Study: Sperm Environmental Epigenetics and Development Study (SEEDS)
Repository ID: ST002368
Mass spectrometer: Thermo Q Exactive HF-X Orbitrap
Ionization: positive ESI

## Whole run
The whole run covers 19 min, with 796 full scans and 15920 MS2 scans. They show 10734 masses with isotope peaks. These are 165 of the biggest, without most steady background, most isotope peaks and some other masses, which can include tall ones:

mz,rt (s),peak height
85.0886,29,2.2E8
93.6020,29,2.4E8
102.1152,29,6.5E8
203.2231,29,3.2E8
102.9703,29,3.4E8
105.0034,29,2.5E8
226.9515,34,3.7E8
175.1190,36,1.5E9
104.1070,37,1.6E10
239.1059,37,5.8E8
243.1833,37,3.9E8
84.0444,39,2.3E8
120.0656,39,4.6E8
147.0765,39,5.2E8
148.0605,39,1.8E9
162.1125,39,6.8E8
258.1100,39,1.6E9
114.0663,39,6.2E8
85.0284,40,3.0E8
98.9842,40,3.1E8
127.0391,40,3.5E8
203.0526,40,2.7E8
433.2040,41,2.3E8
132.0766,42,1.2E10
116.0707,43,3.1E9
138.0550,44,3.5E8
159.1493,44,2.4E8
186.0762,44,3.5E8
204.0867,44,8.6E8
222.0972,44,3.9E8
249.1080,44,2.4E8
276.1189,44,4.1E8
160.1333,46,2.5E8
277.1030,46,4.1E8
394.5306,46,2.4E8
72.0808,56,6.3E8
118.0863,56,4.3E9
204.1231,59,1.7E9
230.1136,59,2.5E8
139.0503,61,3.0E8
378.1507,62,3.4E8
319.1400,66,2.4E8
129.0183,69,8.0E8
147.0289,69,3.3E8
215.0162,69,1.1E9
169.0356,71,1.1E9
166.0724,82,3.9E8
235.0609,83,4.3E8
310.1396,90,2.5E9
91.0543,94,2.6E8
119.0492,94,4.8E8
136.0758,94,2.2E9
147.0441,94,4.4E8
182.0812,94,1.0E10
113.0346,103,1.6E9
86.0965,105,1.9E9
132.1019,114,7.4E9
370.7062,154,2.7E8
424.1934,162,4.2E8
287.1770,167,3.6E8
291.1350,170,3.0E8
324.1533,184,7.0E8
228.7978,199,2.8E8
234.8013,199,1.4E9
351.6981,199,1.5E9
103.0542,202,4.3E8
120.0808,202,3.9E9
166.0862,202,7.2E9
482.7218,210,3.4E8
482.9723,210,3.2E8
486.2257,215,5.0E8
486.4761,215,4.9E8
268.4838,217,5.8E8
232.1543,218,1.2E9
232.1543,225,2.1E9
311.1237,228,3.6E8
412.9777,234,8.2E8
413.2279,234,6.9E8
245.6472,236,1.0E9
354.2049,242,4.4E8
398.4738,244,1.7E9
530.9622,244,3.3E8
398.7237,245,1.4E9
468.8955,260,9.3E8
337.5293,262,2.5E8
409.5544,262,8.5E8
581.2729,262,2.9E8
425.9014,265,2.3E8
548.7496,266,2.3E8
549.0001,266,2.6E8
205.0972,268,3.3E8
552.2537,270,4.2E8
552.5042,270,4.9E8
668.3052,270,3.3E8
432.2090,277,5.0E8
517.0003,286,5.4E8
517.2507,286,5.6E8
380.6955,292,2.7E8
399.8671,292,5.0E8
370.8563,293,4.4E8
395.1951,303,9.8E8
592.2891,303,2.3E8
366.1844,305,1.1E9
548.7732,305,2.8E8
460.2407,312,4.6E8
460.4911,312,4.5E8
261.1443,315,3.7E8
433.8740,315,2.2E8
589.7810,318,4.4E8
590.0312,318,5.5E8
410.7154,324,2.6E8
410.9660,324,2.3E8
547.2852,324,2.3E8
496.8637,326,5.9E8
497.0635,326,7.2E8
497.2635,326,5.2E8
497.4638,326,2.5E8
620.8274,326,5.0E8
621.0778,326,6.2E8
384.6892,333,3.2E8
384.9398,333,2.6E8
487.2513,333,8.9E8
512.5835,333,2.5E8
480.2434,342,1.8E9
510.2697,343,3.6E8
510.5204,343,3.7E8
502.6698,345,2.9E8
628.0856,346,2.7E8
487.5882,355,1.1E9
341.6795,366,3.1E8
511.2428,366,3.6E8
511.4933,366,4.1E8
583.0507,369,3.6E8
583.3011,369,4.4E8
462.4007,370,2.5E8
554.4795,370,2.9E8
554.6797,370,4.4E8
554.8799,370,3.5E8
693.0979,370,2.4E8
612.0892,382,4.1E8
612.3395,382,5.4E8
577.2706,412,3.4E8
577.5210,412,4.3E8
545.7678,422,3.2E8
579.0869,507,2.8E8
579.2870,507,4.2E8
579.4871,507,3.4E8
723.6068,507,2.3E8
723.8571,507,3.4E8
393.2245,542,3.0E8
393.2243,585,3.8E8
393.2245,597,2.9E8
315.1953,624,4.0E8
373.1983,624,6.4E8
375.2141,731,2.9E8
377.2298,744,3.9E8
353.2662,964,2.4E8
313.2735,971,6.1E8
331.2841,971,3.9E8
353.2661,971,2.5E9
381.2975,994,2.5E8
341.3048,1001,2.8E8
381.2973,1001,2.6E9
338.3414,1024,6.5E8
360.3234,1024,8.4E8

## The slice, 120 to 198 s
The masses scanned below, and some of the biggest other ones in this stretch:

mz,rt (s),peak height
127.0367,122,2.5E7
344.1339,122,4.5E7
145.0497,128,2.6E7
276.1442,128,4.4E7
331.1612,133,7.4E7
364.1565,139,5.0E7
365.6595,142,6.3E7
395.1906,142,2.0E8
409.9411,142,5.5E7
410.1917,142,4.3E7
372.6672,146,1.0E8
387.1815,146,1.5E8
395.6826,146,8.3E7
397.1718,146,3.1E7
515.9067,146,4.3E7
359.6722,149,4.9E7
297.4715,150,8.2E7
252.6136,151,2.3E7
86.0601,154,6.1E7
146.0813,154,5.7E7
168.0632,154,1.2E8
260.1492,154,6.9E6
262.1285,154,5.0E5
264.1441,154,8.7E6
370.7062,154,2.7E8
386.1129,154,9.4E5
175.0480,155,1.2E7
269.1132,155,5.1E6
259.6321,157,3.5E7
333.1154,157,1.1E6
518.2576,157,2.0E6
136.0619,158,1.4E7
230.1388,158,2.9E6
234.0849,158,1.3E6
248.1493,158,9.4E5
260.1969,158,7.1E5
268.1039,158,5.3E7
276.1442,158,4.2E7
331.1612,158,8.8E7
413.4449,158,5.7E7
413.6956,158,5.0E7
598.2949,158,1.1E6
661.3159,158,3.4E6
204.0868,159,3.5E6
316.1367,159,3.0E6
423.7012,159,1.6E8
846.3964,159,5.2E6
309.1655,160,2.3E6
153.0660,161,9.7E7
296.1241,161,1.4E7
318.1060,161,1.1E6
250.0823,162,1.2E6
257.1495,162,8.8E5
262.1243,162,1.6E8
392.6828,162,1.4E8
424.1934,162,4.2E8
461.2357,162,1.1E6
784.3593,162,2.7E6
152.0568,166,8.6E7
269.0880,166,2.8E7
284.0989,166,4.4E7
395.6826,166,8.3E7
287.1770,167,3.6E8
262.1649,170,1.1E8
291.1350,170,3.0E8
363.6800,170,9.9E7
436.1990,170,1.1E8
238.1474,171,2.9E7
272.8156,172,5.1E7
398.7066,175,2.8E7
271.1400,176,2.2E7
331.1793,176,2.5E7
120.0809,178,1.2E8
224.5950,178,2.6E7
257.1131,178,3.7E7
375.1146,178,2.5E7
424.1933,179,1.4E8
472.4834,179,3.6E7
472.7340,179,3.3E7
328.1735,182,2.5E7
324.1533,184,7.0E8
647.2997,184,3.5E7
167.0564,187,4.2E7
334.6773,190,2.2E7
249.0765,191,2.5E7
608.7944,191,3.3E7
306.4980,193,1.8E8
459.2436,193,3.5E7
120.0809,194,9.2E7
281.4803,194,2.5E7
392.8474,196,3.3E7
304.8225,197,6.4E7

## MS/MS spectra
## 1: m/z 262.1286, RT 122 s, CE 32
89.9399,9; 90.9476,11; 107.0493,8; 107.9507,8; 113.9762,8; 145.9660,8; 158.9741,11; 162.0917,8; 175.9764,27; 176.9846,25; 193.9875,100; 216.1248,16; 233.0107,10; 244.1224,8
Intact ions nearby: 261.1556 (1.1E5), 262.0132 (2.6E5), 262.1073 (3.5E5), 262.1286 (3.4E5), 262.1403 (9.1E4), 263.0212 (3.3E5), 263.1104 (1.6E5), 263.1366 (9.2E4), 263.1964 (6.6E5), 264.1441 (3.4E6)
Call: Best ion formula, uncertain: C11H20NO6+. Much of the strong signal is not assigned to this ion. The spectrum may be mixed.

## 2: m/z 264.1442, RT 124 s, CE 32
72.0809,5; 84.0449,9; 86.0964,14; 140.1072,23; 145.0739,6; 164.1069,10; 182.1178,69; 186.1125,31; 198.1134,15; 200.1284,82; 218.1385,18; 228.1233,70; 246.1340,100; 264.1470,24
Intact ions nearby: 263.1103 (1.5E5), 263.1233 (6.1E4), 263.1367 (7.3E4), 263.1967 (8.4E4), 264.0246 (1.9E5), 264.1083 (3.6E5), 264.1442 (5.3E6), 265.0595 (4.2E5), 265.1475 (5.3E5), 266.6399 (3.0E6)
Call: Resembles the [M+H]+ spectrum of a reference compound (CC(C)CC(NC(C=O)C(O)C(O)C(O)CO)C(=O)O, m/z 294.1547); the precursor differs by -CH2O. That gives C11H21NO6 ([M+H]+). The link is tentative.
Peak formulas, by exact mass: 84.0449 C4H6NO+ loss of C7H16O5; 86.0964 C5H12N+ loss of C6H10O6; 140.1072 C8H14NO+ loss of C3H8O5; 164.1069 C10H14NO+; 182.1178 C10H16NO2+; 186.1125 C9H16NO3+ loss of C2H6O3; 198.1134 C10H16NO3+; 200.1284 C10H18NO3+ loss of CH2O2 + H2O; 218.1385 C10H20NO4+ loss of CH2O2; 228.1233 C11H18NO4+ loss of 2 H2O; 246.1340 C11H20NO5+ loss of H2O; 264.1470 C11H22NO6+ (precursor)

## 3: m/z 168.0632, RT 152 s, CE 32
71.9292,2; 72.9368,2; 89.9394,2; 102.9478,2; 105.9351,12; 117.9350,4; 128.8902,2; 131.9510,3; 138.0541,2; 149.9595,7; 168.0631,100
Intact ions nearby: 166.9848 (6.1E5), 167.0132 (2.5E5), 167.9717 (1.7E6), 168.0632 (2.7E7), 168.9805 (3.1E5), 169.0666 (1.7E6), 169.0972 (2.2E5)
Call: Ion formula C6H11NNaO3+; adduct and structure open. This ion alone may not settle the call.

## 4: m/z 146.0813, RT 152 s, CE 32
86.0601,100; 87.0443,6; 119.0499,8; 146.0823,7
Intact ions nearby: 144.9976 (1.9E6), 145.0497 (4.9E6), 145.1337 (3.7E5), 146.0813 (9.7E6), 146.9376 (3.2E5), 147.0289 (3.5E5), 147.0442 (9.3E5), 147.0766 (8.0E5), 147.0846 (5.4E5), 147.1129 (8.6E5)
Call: Likely 4-acetamidobutanoate, CC(=O)NCCCC(=O)O (C6H11NO3, [M+H]+).
Peak formulas, by exact mass: 86.0601 C4H8NO+ loss of C2H4O2; 87.0443 C4H7O2+ loss of C2H5NO; 146.0823 C6H12NO3+ (precursor)
Structure candidates for C6H11NO3 [M+H]+, most likely first: 4-acetamidobutanoate, CC(=O)NCCCC(=O)O 75%; other 25%

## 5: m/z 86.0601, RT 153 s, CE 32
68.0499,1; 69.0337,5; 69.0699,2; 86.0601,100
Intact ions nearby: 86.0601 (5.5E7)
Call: Comes out with scan 4, whose fragments include this mass, so it may be a piece formed before the scan. Going by this scan only: Ion C4H8NO+, likely [M+H]+ of C4H7NO; structure open.
Peak formulas, by exact mass: 68.0499 C4H6N+ loss of H2O; 69.0337 C4H5O+ loss of NH3; 86.0601 C4H8NO+ (precursor)
Structure candidates, most likely first: 2-Pyrrolidinone, OC1=NCCC1 as [M+H]+ 27%; gamma-Aminobutyric acid, NCCCC(=O)O as [M+H-H2O]+ 3%; other 70%

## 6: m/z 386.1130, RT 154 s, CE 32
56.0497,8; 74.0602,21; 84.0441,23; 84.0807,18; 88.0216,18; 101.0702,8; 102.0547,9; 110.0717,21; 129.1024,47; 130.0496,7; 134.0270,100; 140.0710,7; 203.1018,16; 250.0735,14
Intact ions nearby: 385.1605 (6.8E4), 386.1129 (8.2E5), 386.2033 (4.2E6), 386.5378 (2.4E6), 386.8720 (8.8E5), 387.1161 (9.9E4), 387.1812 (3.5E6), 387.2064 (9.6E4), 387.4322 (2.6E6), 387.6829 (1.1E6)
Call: Tentatively NC(CCSCC1OC(n2cnc3c(O)ncnc32)C(O)C1O)C(=O)O (C14H19N5O6S, [M+H]+). Class: 5'-deoxyribonucleosides. The spectrum may be mixed.
Peak formulas, by exact mass: 56.0497 C3H6N+; 74.0602 C3H8NO+; 84.0441 C4H6NO+; 84.0807 C5H10N+; 88.0216 C3H6NS+; 101.0702 C4H9N2O+; 102.0547 C4H8NO2+; 110.0717 C5H8N3+; 129.1024 C6H13N2O+; 130.0496 C5H8NO3+; 134.0270 C4H8NO2S+; 140.0710 C7H10NO2+
Structure candidates for C14H19N5O6S [M+H]+, most likely first: NC(CCSCC1OC(n2cnc3c(O)ncnc32)C(O)C1O)C(=O)O 67%; other 33%

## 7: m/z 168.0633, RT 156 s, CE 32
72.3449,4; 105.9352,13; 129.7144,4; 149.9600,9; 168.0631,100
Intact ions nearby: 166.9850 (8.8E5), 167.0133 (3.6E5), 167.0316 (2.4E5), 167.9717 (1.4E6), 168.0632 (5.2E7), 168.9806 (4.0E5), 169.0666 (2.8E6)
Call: Elutes with scan 4, and together they fit one molecule, C6H11NO3, as [M+H]+ there and [M+Na]+ here. Going by this scan only: Reads as inorganic or metal-containing ion. This scan alone may not settle the call.

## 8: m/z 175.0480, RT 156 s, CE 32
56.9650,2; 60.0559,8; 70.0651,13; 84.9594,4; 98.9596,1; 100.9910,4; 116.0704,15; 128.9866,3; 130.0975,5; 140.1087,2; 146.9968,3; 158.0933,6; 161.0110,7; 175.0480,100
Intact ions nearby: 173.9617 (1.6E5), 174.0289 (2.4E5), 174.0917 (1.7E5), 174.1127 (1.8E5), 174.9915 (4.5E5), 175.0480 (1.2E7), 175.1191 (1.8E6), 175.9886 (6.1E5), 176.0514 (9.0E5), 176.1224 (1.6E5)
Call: Ion formula C7H8N2NaO2+; adduct and structure open. This ion alone may not settle the call.

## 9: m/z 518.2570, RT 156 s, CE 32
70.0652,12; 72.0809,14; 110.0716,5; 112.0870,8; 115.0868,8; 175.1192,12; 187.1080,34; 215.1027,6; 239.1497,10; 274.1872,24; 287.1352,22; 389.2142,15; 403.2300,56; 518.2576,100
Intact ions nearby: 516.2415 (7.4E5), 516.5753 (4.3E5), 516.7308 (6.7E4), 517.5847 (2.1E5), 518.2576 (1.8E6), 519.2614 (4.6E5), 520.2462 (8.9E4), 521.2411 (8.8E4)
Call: Ion C20H36N7O9+, likely [M+H]+ of C20H35N7O9; structure open. Class: Polypeptides.
Peak formulas, by exact mass: 70.0652 C4H8N+; 72.0809 C4H10N+; 110.0716 C5H8N3+; 112.0870 C5H10N3+; 115.0868 C5H11N2O+; 175.1192 C6H15N4O2+; 187.1080 C8H15N2O3+; 215.1027 C9H15N2O4+; 274.1872 C11H24N5O3+; 287.1352 C11H19N4O5+; 389.2142 C15H29N6O6+ loss of C5H7NO3; 403.2300 C16H31N6O6+ loss of C4H5NO3; 518.2576 C20H36N7O9+ (precursor)
Structure candidates for C20H35N7O9 [M+H]+, most likely first: CC(C)C(NC(=O)C(N)CC(=O)O)C(=O)NC(CCCNC(=N)N)C(=O)NC(CCC(=O)O)C(=O)O (in silico) 15%; other 85%

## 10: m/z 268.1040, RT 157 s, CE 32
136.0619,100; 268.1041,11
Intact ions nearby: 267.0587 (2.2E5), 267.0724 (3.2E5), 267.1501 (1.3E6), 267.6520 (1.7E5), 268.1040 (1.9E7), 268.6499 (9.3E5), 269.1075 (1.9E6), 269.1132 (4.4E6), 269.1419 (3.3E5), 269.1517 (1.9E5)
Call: Best ion formula, uncertain: C10H14N5O4+. This scan alone may not settle the call.
Peak formulas, by exact mass: 136.0619 C5H6N5+ loss of C5H8O4; 268.1041 C10H14N5O4+ (precursor)
Structure candidates for C10H13N5O4 [M+H]+, most likely first: 2-(hydroxymethyl)-5-(2-imino-1H-purin-9-yl)oxolane-3,4-diol, N=c1nc2c(c[nH]1)ncn2C1OC(CO)C(O)C1O 10%; Adenosine, Nc1ncnc2c1ncn2C1OC(CO)C(O)C1O 5%; 2-(6-aminopurin-9-yl)-5-methoxyoxolane-3,4-diol, COC1OC(n2cnc3c(N)ncnc32)C(O)C1O 4%; other 81%

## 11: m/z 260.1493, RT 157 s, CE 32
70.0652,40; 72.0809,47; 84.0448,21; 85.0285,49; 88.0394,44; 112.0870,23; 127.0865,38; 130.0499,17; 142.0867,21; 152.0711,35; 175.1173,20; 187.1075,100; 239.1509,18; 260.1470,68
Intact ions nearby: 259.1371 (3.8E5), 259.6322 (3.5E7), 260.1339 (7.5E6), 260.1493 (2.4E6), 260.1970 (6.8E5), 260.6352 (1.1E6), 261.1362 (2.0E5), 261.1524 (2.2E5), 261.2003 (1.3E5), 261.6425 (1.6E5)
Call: Fragments with one fitting formula: 142.0867 C7H12NO2+, 130.0499 C5H8NO3+, 127.0865 C6H11N2O+, 112.0870 C5H10N3+, 88.0394 C3H6NO2+, 85.0285 C4H5O2+, 84.0448 C4H6NO+, 72.0809 C4H10N+, 70.0652 C4H8N+. Often a marker: 84.0448 (glutamate or glutamine fragment), 70.0652 (proline immonium); isomers are possible. The spectrum may be mixed.

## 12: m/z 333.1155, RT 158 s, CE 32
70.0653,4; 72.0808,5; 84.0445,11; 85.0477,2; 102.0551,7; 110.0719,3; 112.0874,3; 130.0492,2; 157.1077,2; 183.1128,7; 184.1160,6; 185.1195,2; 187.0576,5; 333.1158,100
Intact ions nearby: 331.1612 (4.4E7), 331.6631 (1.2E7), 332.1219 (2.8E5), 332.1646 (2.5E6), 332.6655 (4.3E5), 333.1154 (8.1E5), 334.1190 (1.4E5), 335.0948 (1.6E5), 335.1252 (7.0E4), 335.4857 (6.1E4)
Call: Tentative formulas, best first: C10H17N6O7+, score 0.24. Mass differences fit C6H10O4 to 187.0576. Fragments with one fitting formula: 112.0874 C5H10N3+, 102.0551 C4H8NO2+, 84.0445 C4H6NO+, 72.0808 C4H10N+, 70.0653 C4H8N+. Often a marker: 84.0445 (glutamate or glutamine fragment), 70.0653 (proline immonium); isomers are possible.

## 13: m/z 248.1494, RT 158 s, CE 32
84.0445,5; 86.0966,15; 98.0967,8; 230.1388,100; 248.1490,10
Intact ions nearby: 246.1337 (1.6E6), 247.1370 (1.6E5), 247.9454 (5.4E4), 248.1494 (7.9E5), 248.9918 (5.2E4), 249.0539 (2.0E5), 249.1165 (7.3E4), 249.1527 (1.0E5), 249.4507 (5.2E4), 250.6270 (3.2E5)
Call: Ion C11H22NO5+, likely [M+H]+ of C11H21NO5; structure open. Class: Organooxygen compounds.
Peak formulas, by exact mass: 84.0445 C4H6NO+ loss of C7H16O4; 86.0966 C5H12N+ loss of C6H10O5; 98.0967 C6H12N+ loss of C5H10O5; 230.1388 C11H20NO4+ loss of H2O; 248.1490 C11H22NO5+ (precursor)

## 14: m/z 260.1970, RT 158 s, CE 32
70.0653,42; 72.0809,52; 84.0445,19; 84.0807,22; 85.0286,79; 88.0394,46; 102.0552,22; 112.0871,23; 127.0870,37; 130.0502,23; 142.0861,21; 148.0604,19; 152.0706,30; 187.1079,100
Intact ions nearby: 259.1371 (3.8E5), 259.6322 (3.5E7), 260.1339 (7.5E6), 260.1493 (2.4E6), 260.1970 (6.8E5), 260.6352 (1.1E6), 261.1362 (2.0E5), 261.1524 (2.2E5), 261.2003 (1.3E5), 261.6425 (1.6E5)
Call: Ion C12H26N3O3+, likely [M+H]+ of C12H25N3O3; structure open. Class: Carboxylic acids and derivatives. This scan alone may not settle the call. The spectrum may be mixed.
Peak formulas, by exact mass: 70.0653 C4H8N+ loss of C8H18N2O3; 72.0809 C4H10N+ loss of C8H16N2O3; 84.0445 C4H6NO+ loss of C8H20N2O2; 84.0807 C5H10N+ loss of C7H16N2O3; 85.0286 C4H5O2+ loss of C8H21N3O; 88.0394 C3H6NO2+ loss of C9H20N2O; 102.0552 C4H8NO2+ loss of C8H18N2O; 112.0871 C5H10N3+ loss of C7H16O3; 127.0870 C6H11N2O+ loss of C6H15NO2; 130.0502 C5H8NO3+ loss of C7H18N2; 142.0861 C7H12NO2+ loss of C5H14N2O; 187.1079 C8H15N2O3+ loss of C4H11N

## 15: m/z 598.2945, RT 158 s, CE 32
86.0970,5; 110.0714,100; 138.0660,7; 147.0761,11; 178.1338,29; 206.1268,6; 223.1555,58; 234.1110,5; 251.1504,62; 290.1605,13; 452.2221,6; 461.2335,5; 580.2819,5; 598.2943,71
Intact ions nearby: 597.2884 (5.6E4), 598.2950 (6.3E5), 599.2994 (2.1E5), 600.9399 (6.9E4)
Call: Ion C24H40N9O9+, likely [M+H]+ of C24H39N9O9; structure open. Class: Polypeptides.
Peak formulas, by exact mass: 86.0970 C5H12N+; 110.0714 C5H8N3+; 138.0660 C6H8N3O+; 147.0761 C5H11N2O3+; 178.1338 C10H16N3+; 223.1555 C11H19N4O+; 251.1504 C12H19N4O2+; 452.2221 C14H30N9O8+ loss of C10H10O; 598.2943 C24H40N9O9+ (precursor)

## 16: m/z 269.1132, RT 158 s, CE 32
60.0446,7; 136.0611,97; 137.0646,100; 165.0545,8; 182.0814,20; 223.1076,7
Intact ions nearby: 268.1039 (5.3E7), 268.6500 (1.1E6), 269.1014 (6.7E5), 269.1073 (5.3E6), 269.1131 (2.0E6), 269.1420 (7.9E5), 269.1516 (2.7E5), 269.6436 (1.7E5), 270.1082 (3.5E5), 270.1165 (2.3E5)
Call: Ion formula C12H17N2O5+; adduct and structure open. Class: Carboxylic acids and derivatives. The spectrum may be mixed.
Peak formulas, by exact mass: 60.0446 C2H6NO+; 136.0611 C4H10NO4+ loss of C8H7NO; 165.0545 C9H9O3+ loss of C3H8N2O2; 182.0814 C9H12NO3+ loss of C3H5NO2; 223.1076 C11H15N2O3+ loss of CH2O2

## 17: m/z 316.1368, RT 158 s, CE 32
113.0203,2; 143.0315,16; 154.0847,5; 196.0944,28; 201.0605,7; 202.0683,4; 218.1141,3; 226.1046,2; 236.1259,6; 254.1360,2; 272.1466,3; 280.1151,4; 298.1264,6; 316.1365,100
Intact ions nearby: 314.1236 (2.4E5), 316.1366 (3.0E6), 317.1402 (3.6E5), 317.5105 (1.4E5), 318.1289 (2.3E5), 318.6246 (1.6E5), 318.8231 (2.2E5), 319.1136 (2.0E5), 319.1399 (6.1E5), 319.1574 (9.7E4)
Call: Ion C12H23NNaO7+, likely [M+Na]+ of C12H23NO7; structure open. Class: Carboxylic acids and derivatives.
Peak formulas, by exact mass: 113.0203 C3H6NaO3+; 143.0315 C4H8NaO4+ loss of C8H15NO3; 154.0847 C6H13NNaO2+ loss of C6H10O5; 196.0944 C8H15NNaO3+ loss of C4H8O4; 202.0683 C6H13NNaO5+ loss of C6H10O2; 226.1046 C9H17NNaO4+ loss of C3H6O3; 236.1259 C11H19NNaO3+ loss of CH4O4; 254.1360 C11H21NNaO4+ loss of CH2O3; 272.1466 C11H23NNaO5+ loss of CO2; 298.1264 C12H21NNaO6+ loss of H2O; 316.1365 C12H23NNaO7+ (precursor)
Structure candidates for C12H23NO7 [M+Na]+, most likely first: CC(C)CC(NC(C=O)C(O)C(O)C(O)CO)C(=O)O 9%; CCC(C)C(NC(C=O)C(O)C(O)C(O)CO)C(=O)O (in silico) 8%; other 83%

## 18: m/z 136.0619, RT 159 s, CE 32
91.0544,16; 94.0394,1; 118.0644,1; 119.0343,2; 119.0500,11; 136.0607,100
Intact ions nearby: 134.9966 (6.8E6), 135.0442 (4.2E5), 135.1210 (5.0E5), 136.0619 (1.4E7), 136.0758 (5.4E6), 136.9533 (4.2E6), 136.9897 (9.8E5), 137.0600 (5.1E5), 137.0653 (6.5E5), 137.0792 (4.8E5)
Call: Comes out with scan 10, whose fragments include this mass, so it may be a piece broken off in the ion source. Without that clue: Ion formula C5H6N5+; adduct and structure open.

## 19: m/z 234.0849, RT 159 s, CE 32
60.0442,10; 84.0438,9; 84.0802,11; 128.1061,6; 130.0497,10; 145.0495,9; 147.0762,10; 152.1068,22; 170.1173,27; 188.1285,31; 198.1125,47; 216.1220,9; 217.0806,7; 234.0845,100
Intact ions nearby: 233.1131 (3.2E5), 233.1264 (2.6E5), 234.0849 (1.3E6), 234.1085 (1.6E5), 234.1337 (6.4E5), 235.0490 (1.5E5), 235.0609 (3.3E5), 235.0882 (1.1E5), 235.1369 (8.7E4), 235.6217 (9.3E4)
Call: Ion formula C9H13N3NaO3+; adduct and structure open. This ion alone may not settle the call.

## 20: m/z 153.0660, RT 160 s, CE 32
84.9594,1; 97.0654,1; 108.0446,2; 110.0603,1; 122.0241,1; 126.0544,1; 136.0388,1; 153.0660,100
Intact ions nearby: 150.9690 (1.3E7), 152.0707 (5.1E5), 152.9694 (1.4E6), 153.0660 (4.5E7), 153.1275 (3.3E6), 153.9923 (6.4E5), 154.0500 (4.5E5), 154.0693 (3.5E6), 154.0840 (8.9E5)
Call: Likely N1-Methyl-2-pyridone-5-carboxamide, Cn1cc(C(N)=O)ccc1=O (C7H8N2O2, [M+H]+).
Peak formulas, by exact mass: 97.0654 C6H9O+ loss of CN2O; 108.0446 C6H6NO+ loss of CH3NO; 110.0603 C6H8NO+ loss of HNCO; 122.0241 C6H4NO2+ loss of CH5N; 126.0544 C6H8NO2+ loss of HCN; 136.0388 C7H6NO2+ loss of NH3; 153.0660 C7H9N2O2+ (precursor)
Structure candidates for C7H8N2O2 [M+H]+, most likely first: N1-Methyl-2-pyridone-5-carboxamide, Cn1cc(C(N)=O)ccc1=O 72%; other 28%

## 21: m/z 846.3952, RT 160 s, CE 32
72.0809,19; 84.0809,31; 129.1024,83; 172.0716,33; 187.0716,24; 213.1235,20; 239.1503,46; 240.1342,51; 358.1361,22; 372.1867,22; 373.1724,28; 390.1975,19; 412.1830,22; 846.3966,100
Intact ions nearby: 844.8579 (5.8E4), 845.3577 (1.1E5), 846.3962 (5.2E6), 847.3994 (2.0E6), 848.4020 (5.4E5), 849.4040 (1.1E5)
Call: Fragments with one fitting formula: 172.0716 C6H10N3O3+, 129.1024 C6H13N2O+, 84.0809 C5H10N+, 72.0809 C4H10N+. Often a marker: 84.0809 (lysine or pipecolate immonium); isomers are possible.

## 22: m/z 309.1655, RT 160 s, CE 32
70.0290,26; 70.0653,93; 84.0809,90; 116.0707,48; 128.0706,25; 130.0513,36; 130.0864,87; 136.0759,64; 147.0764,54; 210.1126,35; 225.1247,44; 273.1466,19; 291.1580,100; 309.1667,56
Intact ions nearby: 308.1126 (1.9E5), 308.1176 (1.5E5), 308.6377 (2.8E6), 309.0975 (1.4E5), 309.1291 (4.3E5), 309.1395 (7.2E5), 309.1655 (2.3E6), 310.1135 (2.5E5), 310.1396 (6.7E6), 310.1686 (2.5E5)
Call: Ion C12H25N2O7+, likely [M+H]+ of C12H24N2O7; structure open. The spectrum may be mixed.
Peak formulas, by exact mass: 70.0290 C3H4NO+; 70.0653 C4H8N+; 84.0809 C5H10N+; 116.0707 C5H10NO2+ loss of C7H15NO5; 128.0706 C6H10NO2+ loss of C6H15NO5; 130.0864 C6H12NO2+ loss of C6H13NO5; 136.0759 C8H10NO+; 147.0764 C5H11N2O3+ loss of C7H14O4; 210.1126 C11H16NO3+; 309.1667 C12H25N2O7+ (precursor)
Structure candidates for C12H24N2O7 [M+H]+, most likely first: fructosyl-lysine, NC(CCCCNCC(=O)C(O)C(O)C(O)CO)C(=O)O 21%; NCCCCC(NCC1(O)OC(CO)C(O)C1O)C(=O)O 3%; other 76%

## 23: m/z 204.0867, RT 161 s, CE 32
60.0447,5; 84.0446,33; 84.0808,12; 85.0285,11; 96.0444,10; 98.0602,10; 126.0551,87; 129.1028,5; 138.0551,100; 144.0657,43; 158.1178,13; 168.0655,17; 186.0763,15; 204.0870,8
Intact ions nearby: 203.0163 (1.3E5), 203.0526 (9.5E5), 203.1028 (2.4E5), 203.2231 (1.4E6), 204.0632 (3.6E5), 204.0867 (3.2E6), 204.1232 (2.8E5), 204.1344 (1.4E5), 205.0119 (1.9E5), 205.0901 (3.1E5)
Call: Ion formula C8H14NO5+; adduct and structure open. Class: Organooxygen compounds. May be an in-source fragment.
Peak formulas, by exact mass: 60.0447 C2H6NO+ loss of C6H8O4; 84.0446 C4H6NO+ loss of C4H8O4; 84.0808 C5H10N+ loss of C3H4O5; 85.0285 C4H5O2+ loss of C4H9NO3; 96.0444 C5H6NO+ loss of C3H8O4; 98.0602 C5H8NO+ loss of C3H6O4; 126.0551 C6H8NO2+ loss of C2H6O3; 138.0551 C7H8NO2+; 144.0657 C6H10NO3+ loss of C2H4O2; 168.0655 C8H10NO3+ loss of 2 H2O; 186.0763 C8H12NO4+ loss of H2O; 204.0870 C8H14NO5+ (precursor)

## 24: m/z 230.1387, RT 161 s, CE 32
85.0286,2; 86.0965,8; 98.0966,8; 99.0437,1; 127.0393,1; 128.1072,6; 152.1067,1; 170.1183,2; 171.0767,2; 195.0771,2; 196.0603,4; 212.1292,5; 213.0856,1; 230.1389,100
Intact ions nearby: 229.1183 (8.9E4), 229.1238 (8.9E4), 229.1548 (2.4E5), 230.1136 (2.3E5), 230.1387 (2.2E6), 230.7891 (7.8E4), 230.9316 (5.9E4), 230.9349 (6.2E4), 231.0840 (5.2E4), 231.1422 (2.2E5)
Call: Comes out with scan 13, and together they fit one molecule, C11H21NO5, as [M+H]+ there and [M+H-H2O]+ here. The ion is then C11H20NO4+.
Peak formulas, by exact mass: 85.0286 C4H5O2+ loss of C7H15NO2; 86.0965 C5H12N+ loss of C6H8O4; 98.0966 C6H12N+ loss of C5H8O4; 99.0437 C5H7O2+ loss of C6H13NO2; 127.0393 C6H7O3+ loss of C5H13NO; 128.1072 C7H14NO+ loss of C4H6O3; 152.1067 C9H14NO+ loss of C2H6O3; 170.1183 C9H16NO2+ loss of C2H4O2; 212.1292 C11H18NO3+ loss of H2O; 230.1389 C11H20NO4+ (precursor)

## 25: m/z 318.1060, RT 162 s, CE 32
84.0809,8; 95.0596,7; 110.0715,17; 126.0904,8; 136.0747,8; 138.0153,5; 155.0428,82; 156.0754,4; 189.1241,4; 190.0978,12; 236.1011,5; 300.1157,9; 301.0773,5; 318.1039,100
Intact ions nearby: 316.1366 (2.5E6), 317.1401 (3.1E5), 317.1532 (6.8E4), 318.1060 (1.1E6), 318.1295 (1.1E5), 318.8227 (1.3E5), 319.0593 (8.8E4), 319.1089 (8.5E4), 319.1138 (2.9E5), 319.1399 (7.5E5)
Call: Tentative formulas, best first: C13H17N3NaO5+, score 0.32. Fragments with one fitting formula: 110.0715 C5H8N3+, 84.0809 C5H10N+. Often a marker: 110.0715 (histidine immonium); isomers are possible.

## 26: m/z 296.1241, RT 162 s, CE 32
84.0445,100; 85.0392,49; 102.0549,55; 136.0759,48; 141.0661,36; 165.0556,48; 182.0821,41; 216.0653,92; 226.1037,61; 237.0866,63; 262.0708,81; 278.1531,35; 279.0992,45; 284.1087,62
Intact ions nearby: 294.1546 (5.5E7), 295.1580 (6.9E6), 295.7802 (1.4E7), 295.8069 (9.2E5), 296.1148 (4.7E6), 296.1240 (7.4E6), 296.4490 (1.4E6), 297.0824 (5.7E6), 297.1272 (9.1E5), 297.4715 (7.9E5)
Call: Ion C13H18N3O5+, likely [M+H]+ of C13H17N3O5; structure open. Class: Carboxylic acids and derivatives. The spectrum may be mixed.
Peak formulas, by exact mass: 84.0445 C4H6NO+; 85.0392 C3H5N2O+; 102.0549 C4H8NO2+ loss of C9H10N2O3; 136.0759 C8H10NO+ loss of C5H8N2O4; 141.0661 C6H9N2O2+ loss of C7H9NO3; 165.0556 C9H9O3+ loss of C4H9N3O2; 182.0821 C9H12NO3+ loss of C4H6N2O2; 216.0653 C12H10NO3+; 237.0866 C11H13N2O4+ loss of C2H5NO
Structure candidates for C13H17N3O5 [M+H]+, most likely first: Asparaginyl-Tyrosine, NC(=O)CC(N)C(=O)NC(Cc1ccc(O)cc1)C(=O)O 38%; Gly-Gly-Tyr, NCC(=O)NCC(=O)NC(Cc1ccc(O)cc1)C(=O)O 9%; other 53%

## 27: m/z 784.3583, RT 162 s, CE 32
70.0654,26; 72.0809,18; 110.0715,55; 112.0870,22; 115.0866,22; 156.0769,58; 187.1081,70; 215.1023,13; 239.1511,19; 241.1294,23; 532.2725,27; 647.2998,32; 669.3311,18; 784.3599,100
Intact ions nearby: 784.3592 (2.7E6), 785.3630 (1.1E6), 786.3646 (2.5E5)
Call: Ion C31H50N11O13+, likely [M+H]+ of C31H49N11O13; structure open.
Peak formulas, by exact mass: 70.0654 C4H8N+; 72.0809 C4H10N+; 110.0715 C5H8N3+; 112.0870 C5H10N3+; 115.0866 C5H11N2O+; 156.0769 C6H10N3O2+; 187.1081 C8H15N2O3+; 215.1023 C9H15N2O4+; 239.1511 C11H19N4O2+; 647.2998 C25H43N8O12+ loss of C6H7N3O; 669.3311 C27H45N10O10+ loss of C4H5NO3; 784.3599 C31H50N11O13+ (precursor)
Structure candidates for C31H49N11O13 [M+H]+, most likely first: CC(C)C(NC(=O)C(N)CC(=O)O)C(=O)NC(CCCNC(=N)N)C(=O)NC(CCC(=O)O)C(=O)NC(CCC(=O)O)C(=O)NC(Cc1cnc[nH]1)C(=O)O (in silico) 21%; other 79%

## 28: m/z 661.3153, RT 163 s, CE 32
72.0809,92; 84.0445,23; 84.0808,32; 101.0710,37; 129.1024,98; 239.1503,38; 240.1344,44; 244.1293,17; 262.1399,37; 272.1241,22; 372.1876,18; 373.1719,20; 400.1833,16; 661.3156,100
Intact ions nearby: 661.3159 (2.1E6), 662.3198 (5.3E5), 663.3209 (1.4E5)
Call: Ion C26H45N8O12+, likely [M+H]+ of C26H44N8O12; structure open. Class: Carboxylic acids and derivatives.
Peak formulas, by exact mass: 72.0809 C4H10N+; 84.0445 C4H6NO+; 84.0808 C5H10N+; 101.0710 C4H9N2O+; 129.1024 C6H13N2O+; 239.1503 C11H19N4O2+; 240.1344 C11H18N3O3+; 244.1293 C10H18N3O4+; 262.1399 C10H20N3O5+; 272.1241 C11H18N3O5+; 400.1833 C16H26N5O7+; 661.3156 C26H45N8O12+ (precursor)
Structure candidates for C26H44N8O12 [M+H]+, most likely first: CC(C)C(NC(=O)CNC(=O)C(N)CC(=O)O)C(=O)NC(CCC(N)=O)C(=O)NC(CCCCN)C(=O)NC(CC(=O)O)C(=O)O (in silico) 11%; other 89%

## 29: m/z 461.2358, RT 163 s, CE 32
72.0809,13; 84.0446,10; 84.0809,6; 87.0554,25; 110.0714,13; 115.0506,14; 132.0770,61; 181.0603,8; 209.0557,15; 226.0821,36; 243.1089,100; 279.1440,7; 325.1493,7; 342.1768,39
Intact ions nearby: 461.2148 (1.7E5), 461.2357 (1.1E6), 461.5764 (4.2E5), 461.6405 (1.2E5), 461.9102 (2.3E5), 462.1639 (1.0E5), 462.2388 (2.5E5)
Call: Ion C18H33N6O8+, likely [M+H]+ of C18H32N6O8; structure open. Class: Polypeptides.
Peak formulas, by exact mass: 72.0809 C4H10N+; 84.0446 C4H6NO+; 84.0809 C5H10N+; 87.0554 C3H7N2O+; 110.0714 C5H8N3+; 115.0506 C4H7N2O2+; 132.0770 C4H10N3O2+; 181.0603 C8H9N2O3+; 209.0557 C9H9N2O4+; 226.0821 C9H12N3O4+; 243.1089 C9H15N4O4+; 279.1440 C12H23O7+ loss of C6H10N6O; 342.1768 C14H24N5O5+ loss of C4H9NO3

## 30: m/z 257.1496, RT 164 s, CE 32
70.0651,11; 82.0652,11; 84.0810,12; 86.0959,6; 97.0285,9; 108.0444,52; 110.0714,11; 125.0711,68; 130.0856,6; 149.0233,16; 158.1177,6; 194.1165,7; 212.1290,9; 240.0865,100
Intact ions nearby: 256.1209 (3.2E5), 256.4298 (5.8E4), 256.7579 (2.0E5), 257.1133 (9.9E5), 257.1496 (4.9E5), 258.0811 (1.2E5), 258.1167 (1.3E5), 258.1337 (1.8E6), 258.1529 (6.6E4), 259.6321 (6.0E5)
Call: Best ion formula, uncertain: C12H21N2O4+. The spectrum may be mixed.
Peak formulas, by exact mass: 70.0651 C4H8N+ loss of C8H13NO4; 82.0652 C5H8N+ loss of C7H13NO4; 84.0810 C5H10N+ loss of C7H11NO4; 86.0959 C5H12N+ loss of C7H9NO4; 97.0285 C5H5O2+ loss of C7H16N2O2; 108.0444 C6H6NO+ loss of C6H15NO3; 125.0711 C6H9N2O+ loss of C6H12O3; 130.0856 C6H12NO2+ loss of C6H9NO2; 158.1177 C8H16NO2+ loss of C4H5NO2; 212.1290 C11H18NO3+ loss of CH3NO

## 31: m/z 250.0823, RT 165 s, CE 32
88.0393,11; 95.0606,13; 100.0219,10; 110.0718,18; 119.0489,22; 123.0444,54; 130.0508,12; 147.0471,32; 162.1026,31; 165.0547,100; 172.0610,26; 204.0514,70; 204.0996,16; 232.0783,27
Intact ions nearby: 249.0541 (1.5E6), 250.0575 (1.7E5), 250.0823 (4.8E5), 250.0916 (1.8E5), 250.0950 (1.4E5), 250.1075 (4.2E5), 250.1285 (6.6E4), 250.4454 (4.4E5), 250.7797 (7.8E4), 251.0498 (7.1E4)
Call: Best ion formula, uncertain: C11H12N3O4+. The spectrum may be mixed.
Peak formulas, by exact mass: 88.0393 C3H6NO2+ loss of C8H6N2O2; 95.0606 C5H7N2+ loss of C6H5NO4; 110.0718 C5H8N3+ loss of C6H4O4; 119.0489 C8H7O+ loss of C3H5N3O3; 123.0444 C7H7O2+ loss of C4H5N3O2; 130.0508 C5H8NO3+ loss of C6H4N2O; 162.1026 C9H12N3+ loss of C2O4; 165.0547 C9H9O3+ loss of C2H3N3O; 172.0610 C7H10NO4+ loss of C4H2N2

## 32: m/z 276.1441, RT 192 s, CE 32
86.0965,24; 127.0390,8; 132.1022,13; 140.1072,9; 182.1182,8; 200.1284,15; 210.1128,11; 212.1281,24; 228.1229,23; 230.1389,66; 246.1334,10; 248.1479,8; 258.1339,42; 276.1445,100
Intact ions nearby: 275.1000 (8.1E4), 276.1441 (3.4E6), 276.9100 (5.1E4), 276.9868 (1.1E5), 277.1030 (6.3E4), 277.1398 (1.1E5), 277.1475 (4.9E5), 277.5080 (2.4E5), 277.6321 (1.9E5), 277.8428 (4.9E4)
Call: Ion formula C12H22NO6+; adduct and structure open. Class: Carboxylic acids and derivatives.
Peak formulas, by exact mass: 86.0965 C5H12N+ loss of C7H10O6; 127.0390 C6H7O3+ loss of C6H15NO3; 132.1022 C6H14NO2+ loss of C6H8O4; 140.1072 C8H14NO+ loss of C4H8O5; 182.1182 C10H16NO2+ loss of C2H6O4; 200.1284 C10H18NO3+ loss of C2H4O3; 210.1128 C11H16NO3+; 212.1281 C11H18NO3+ loss of CH2O2 + H2O; 228.1229 C11H18NO4+ loss of CH4O2; 230.1389 C11H20NO4+ loss of CH2O2; 246.1334 C11H20NO5+ loss of CH2O; 258.1339 C12H20NO5+ loss of H2O; 276.1445 C12H22NO6+ (precursor)

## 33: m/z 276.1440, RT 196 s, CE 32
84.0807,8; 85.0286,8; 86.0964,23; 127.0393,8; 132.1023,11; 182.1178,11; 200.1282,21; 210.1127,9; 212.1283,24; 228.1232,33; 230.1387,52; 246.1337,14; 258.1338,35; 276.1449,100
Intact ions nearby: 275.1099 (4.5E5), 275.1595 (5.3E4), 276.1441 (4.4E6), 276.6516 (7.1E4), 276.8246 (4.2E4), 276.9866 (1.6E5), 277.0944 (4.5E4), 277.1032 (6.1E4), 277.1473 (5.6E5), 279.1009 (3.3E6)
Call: Ion formula C12H22NO6+; adduct and structure open. Class: Carboxylic acids and derivatives.
Peak formulas, by exact mass: 84.0807 C5H10N+ loss of C7H12O6; 85.0286 C4H5O2+ loss of C8H17NO4; 86.0964 C5H12N+ loss of C7H10O6; 127.0393 C6H7O3+ loss of C6H15NO3; 132.1023 C6H14NO2+ loss of C6H8O4; 182.1178 C10H16NO2+ loss of C2H6O4; 200.1282 C10H18NO3+ loss of C2H4O3; 210.1127 C11H16NO3+; 212.1283 C11H18NO3+ loss of CH2O2 + H2O; 228.1232 C11H18NO4+ loss of CH4O2; 230.1387 C11H20NO4+ loss of CH2O2; 246.1337 C11H20NO5+ loss of CH2O; 258.1338 C12H20NO5+ loss of H2O; 276.1449 C12H22NO6+ (precursor)

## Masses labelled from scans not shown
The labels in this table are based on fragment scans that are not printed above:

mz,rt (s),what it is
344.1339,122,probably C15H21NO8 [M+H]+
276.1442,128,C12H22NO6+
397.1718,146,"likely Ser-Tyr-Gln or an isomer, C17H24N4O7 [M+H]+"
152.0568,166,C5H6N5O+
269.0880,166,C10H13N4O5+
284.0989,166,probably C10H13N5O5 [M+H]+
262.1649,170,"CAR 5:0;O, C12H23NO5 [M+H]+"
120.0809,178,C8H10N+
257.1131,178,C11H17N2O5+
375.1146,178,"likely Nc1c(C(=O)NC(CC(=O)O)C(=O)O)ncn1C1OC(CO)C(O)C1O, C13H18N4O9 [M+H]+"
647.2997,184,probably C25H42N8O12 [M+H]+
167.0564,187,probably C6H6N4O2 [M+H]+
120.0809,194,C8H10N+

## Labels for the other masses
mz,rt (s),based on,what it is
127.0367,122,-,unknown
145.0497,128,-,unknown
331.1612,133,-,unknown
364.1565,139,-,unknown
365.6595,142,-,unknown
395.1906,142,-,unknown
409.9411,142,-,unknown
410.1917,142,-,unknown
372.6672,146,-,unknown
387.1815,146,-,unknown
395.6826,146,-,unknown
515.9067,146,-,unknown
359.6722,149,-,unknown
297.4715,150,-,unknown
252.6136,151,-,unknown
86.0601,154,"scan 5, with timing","C4H8NO+, probably an in-source fragment of the molecule that gives 146.0813 (likely 4-acetamidobutanoate)"
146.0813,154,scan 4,"likely 4-acetamidobutanoate, C6H11NO3 [M+H]+"
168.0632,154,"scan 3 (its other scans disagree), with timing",probably [M+Na]+ of the molecule that gives 146.0813 (likely 4-acetamidobutanoate)
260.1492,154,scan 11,unknown
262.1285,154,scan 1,tentatively C11H20NO6+ (the spectrum may be mixed)
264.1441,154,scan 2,probably C11H21NO6 [M+H]+
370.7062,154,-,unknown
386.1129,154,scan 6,"tentatively NC(CCSCC1OC(n2cnc3c(O)ncnc32)C(O)C1O)C(=O)O, C14H19N5O6S [M+H]+ (the spectrum may be mixed)"
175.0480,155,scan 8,probably C7H8N2NaO2+
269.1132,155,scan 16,C12H17N2O5+ (the spectrum may be mixed)
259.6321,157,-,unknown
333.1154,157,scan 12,unknown
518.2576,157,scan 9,probably C20H35N7O9 [M+H]+
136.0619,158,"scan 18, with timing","C5H6N5+, probably an in-source fragment of the molecule that gives 268.1039 (tentatively C10H14N5O4+)"
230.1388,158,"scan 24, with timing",probably [M+H-H2O]+ of the molecule that gives 248.1493 (C11H21NO5)
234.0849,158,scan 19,probably C9H13N3NaO3+
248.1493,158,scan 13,probably C11H21NO5 [M+H]+
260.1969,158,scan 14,probably C12H25N3O3 [M+H]+ (the spectrum may be mixed)
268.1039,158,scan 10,tentatively C10H14N5O4+
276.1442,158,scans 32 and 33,C12H22NO6+
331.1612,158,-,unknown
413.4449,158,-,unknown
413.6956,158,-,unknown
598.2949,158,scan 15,probably C24H39N9O9 [M+H]+
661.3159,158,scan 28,probably C26H44N8O12 [M+H]+
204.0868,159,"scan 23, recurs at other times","C8H14NO5+ (perhaps background, or a peak's tail)"
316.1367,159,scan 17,probably C12H23NO7 [M+Na]+
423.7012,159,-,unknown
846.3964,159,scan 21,unknown
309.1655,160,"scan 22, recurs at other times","probably C12H24N2O7 [M+H]+ (the spectrum may be mixed) (perhaps background, or a peak's tail)"
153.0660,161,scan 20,"likely N1-Methyl-2-pyridone-5-carboxamide, C7H8N2O2 [M+H]+"
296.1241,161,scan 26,probably C13H17N3O5 [M+H]+ (the spectrum may be mixed)
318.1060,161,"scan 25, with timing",probably [M+Na]+ of the molecule that gives 296.1241 (C13H17N3O5)
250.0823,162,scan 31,tentatively C11H12N3O4+ (the spectrum may be mixed)
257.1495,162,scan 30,tentatively C12H21N2O4+ (the spectrum may be mixed)
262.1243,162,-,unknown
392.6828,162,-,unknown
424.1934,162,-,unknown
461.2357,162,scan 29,probably C18H32N6O8 [M+H]+
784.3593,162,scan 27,probably C31H49N11O13 [M+H]+
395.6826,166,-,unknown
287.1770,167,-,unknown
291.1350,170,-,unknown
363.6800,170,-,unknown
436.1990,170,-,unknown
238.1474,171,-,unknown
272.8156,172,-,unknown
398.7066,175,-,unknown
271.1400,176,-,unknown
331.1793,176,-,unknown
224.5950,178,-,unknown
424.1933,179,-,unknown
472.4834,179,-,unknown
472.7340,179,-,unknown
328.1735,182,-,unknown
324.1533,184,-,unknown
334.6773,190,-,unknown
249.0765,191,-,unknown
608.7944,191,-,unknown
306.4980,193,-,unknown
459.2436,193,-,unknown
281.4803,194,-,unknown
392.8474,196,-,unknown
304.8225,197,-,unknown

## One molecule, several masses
- At 154 s, 3 masses probably come from one molecule, likely 4-acetamidobutanoate (C6H11NO3): 146.0813 [M+H]+, 168.0632 [M+Na]+ and 86.0601 fragment.
- At 158 s, 2 masses probably come from one molecule, C11H21NO5: 248.1493 [M+H]+ and 230.1388 [M+H-H2O]+.
- At 161 s, 2 masses probably come from one molecule, C13H17N3O5: 296.1241 [M+H]+ and 318.1060 [M+Na]+.